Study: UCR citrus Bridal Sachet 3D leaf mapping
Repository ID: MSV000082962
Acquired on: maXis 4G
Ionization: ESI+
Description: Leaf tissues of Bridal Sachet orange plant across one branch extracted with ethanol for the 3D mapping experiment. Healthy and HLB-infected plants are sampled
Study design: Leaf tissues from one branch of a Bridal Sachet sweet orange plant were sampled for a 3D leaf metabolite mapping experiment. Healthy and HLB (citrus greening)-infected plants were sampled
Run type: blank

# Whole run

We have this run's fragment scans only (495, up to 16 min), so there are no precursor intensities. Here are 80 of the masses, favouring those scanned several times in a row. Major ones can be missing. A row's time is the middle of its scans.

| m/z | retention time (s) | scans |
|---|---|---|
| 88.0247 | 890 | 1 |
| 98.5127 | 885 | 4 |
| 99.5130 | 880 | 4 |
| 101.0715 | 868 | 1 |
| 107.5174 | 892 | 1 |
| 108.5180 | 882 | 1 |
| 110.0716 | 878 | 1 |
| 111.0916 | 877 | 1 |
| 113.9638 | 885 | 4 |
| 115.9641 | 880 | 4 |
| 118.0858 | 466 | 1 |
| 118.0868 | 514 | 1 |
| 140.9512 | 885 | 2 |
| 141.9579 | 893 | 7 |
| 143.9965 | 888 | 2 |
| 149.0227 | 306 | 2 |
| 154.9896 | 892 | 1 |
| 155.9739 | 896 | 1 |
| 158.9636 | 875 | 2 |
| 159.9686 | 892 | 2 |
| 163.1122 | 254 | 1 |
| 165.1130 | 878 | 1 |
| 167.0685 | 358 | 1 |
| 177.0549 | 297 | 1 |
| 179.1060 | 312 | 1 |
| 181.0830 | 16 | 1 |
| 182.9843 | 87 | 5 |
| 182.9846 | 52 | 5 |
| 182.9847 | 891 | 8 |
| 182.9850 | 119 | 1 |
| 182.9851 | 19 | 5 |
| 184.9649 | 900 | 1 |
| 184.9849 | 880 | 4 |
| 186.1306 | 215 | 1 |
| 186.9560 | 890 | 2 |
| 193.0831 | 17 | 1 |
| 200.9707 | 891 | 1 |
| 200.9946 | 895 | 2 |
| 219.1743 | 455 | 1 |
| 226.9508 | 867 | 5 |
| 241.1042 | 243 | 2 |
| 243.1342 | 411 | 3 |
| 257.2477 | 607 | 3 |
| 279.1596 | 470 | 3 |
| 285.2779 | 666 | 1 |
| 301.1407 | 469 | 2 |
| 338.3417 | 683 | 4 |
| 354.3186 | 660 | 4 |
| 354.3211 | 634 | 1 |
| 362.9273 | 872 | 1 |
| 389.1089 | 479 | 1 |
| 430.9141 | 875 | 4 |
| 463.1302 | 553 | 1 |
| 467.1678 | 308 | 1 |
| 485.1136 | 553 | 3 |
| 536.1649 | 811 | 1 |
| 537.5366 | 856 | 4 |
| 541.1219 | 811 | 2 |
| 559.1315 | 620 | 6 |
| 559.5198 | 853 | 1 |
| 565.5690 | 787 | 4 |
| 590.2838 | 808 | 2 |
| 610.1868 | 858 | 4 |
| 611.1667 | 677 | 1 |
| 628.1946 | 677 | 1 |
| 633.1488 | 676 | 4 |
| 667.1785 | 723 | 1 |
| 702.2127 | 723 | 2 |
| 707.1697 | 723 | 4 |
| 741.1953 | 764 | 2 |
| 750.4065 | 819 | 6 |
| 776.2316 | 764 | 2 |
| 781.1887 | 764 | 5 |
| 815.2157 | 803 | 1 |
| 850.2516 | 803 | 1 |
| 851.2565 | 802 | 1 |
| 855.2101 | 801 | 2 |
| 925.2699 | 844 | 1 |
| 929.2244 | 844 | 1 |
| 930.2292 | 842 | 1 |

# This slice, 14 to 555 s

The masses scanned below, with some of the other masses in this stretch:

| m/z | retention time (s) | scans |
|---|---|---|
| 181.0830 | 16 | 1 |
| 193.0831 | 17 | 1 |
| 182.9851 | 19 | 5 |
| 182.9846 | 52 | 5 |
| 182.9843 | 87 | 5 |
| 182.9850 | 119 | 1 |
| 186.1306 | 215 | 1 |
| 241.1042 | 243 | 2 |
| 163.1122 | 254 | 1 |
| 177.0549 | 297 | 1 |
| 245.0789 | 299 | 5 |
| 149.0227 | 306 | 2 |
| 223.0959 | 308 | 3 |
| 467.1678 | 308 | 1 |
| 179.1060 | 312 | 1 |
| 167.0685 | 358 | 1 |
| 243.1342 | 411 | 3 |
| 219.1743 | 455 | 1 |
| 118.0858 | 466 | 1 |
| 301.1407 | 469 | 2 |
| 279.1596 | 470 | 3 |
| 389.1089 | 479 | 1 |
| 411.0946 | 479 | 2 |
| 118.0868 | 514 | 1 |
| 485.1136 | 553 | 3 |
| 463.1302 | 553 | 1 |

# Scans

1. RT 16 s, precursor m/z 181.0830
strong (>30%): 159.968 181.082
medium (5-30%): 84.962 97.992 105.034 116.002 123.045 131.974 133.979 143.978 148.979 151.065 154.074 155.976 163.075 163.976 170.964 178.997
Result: Likely inorganic or metal-containing ion. A better scan would help confirm this. Estimated probability 0.78.

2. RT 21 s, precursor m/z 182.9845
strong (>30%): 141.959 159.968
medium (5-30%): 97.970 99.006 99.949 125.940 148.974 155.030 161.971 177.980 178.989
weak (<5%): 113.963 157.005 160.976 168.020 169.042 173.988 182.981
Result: Likely inorganic or metal-containing ion. Estimated probability 0.80.

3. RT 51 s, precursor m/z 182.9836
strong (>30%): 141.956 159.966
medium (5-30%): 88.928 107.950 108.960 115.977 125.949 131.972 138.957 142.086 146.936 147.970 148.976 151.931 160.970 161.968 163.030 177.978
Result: Likely inorganic or metal-containing ion. Estimated probability 0.80.

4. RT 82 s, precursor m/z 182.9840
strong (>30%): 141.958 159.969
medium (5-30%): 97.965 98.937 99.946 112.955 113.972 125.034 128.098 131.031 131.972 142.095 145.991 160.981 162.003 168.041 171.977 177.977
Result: Likely inorganic or metal-containing ion. A better scan would help confirm this. Estimated probability 0.78.

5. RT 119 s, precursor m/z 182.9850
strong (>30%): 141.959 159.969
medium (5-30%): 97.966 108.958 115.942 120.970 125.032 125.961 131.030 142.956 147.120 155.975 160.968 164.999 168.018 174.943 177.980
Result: Likely inorganic or metal-containing ion. A better scan would help confirm this. Estimated probability 0.78.

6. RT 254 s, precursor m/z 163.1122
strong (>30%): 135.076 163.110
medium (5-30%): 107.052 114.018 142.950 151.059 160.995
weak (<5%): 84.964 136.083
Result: Composition C11H15O+; not identified further. A better scan would help confirm this.

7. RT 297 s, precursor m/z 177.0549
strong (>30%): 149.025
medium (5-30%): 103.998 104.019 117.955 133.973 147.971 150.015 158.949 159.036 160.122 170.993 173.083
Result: Best ion formula, uncertain: C10H9O3+. A better scan would help confirm this. Some main peaks are unassigned, so the spectrum may be mixed.

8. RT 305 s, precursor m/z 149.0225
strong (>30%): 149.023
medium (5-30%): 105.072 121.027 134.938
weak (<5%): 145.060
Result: Best ion formula, uncertain: C8H5O3+. A better scan would help confirm this.

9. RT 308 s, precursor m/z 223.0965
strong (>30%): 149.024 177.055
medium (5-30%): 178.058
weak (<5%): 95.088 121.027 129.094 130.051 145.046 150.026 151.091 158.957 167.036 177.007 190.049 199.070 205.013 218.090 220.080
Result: Likely Diethyl phthalate, CCOC(=O)c1ccccc1C(=O)OCC (C12H14O4, [M+H]+). A better scan would help confirm this. Estimated probability 0.75.
Ranked candidates for C12H14O4 [M+H]+:
- Diethyl phthalate, CCOC(=O)c1ccccc1C(=O)OCC (75%)
- 3,3-diethoxy-2-benzofuran-1-one, CCOC1(OCC)OC(=O)c2ccccc21 (6%)
- none of these (19%)
Assigned peaks:
- m/z 149.024 C8H5O3+ (C4H10O lost)
- m/z 177.055 C10H9O3+ (C2H6O lost)

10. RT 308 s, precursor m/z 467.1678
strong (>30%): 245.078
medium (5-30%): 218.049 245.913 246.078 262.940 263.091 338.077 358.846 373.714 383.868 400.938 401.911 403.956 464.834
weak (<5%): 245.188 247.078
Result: Comes out with scan 9, and together they fit one molecule, C12H14O4, as [M+H]+ there and [2M+Na]+ here. Likely Diethyl phthalate, CCOC(=O)c1ccccc1C(=O)OCC (C12H14O4, [2M+Na]+). Another ion of the same compound would help confirm this. Estimated probability 0.89.
Assigned peaks:
- m/z 263.091 C14H15O5+

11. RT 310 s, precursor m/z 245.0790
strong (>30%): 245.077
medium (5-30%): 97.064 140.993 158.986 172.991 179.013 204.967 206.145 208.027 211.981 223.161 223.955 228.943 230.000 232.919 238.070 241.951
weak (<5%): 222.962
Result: Best ion formula, uncertain: C12H14NaO4+. Another ion of the same compound would help confirm this.

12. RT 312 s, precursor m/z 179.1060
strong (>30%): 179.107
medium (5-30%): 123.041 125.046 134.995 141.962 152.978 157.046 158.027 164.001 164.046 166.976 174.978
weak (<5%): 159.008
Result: Best ion formula, uncertain: C11H15O2+. A better scan would help confirm this.

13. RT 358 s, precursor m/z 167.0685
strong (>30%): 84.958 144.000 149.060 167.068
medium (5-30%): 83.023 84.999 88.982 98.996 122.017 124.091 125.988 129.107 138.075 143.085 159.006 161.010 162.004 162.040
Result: Best ion formula, uncertain: C9H11O3+. A better scan would help confirm this. Some main peaks are unassigned, so the spectrum may be mixed.

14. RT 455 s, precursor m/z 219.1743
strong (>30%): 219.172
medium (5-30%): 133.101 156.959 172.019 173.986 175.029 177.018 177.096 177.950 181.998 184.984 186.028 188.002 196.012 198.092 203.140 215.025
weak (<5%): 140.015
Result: Best ion formula, uncertain: C15H23O+. A better scan would help confirm this.

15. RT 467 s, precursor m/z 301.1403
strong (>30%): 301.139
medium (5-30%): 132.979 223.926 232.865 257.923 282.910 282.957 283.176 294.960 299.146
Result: Best ion formula, uncertain: C16H22NaO4+. A better scan would help confirm this.

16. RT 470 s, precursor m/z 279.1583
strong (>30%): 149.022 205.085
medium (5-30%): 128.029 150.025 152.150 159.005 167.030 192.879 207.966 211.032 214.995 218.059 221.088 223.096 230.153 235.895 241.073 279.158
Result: Likely formula C16H22O4 ([M+H]+, ion C16H23O4+). Estimated probability 0.89. Class: Benzene and substituted derivatives. A better scan would help confirm this.
Assigned peaks:
- m/z 149.022 C8H5O3+
- m/z 205.085 C12H13O3+ (C4H10O lost)
- m/z 223.096 C12H15O4+ (C4H8 lost)
- m/z 279.158 C16H23O4+ (precursor)

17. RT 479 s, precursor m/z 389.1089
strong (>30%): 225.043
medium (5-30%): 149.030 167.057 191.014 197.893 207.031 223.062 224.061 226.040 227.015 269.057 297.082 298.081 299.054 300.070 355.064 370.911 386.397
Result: Likely siloxane background ion. Estimated probability 0.70.

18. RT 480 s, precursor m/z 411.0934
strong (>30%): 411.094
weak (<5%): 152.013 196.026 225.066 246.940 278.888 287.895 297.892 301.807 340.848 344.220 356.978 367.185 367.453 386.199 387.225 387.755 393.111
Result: Best ion formula, uncertain: C20H15F3N2NaO3+. Another ion of the same compound would help confirm this.

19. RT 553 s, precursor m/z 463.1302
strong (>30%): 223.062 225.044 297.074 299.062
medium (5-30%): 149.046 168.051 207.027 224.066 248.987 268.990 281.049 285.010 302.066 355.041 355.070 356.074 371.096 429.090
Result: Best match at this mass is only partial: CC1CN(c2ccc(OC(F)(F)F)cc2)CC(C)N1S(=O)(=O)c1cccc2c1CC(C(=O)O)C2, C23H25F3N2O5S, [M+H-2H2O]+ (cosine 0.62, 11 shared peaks).

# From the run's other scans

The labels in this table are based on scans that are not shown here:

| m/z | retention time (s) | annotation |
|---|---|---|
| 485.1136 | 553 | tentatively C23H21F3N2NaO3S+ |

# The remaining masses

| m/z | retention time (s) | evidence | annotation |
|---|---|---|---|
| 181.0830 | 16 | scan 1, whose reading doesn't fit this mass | unknown |
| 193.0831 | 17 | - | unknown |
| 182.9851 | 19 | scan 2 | probably an inorganic or metal-containing ion |
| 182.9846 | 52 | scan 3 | probably an inorganic or metal-containing ion |
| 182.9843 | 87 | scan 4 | probably an inorganic or metal-containing ion |
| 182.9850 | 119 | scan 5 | probably an inorganic or metal-containing ion |
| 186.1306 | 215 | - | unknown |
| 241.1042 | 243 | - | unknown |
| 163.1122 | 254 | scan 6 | probably C11H15O+ |
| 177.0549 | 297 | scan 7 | tentatively C10H9O3+ (the spectrum may be mixed) |
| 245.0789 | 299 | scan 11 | tentatively C12H14NaO4+ |
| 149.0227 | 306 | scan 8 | tentatively C8H5O3+ |
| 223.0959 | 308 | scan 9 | likely Diethyl phthalate, C12H14O4 [M+H]+, usually a lab contaminant |
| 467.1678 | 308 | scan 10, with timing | probably [2M+Na]+ of the molecule that gives 223.0959 (likely Diethyl phthalate), usually a lab contaminant |
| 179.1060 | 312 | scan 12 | tentatively C11H15O2+ |
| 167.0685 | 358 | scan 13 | tentatively C9H11O3+ (the spectrum may be mixed) |
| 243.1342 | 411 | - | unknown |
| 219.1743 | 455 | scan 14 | tentatively C15H23O+ |
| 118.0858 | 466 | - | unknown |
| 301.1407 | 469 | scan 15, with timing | probably [M+Na]+ of the molecule that gives 279.1596 (C16H22O4) |
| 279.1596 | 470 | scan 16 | probably C16H22O4 [M+H]+ |
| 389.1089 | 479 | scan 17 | probably a siloxane background ion |
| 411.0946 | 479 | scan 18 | tentatively C20H15F3N2NaO3+ |
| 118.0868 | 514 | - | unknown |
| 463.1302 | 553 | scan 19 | unknown |

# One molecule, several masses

- At 308 s, 2 masses probably come from one molecule, likely Diethyl phthalate (C12H14O4), usually a lab contaminant: 223.0959 [M+H]+ and 467.1678 [2M+Na]+.
- At 470 s, 2 masses probably come from one molecule, C16H22O4: 279.1596 [M+H]+ and 301.1407 [M+Na]+.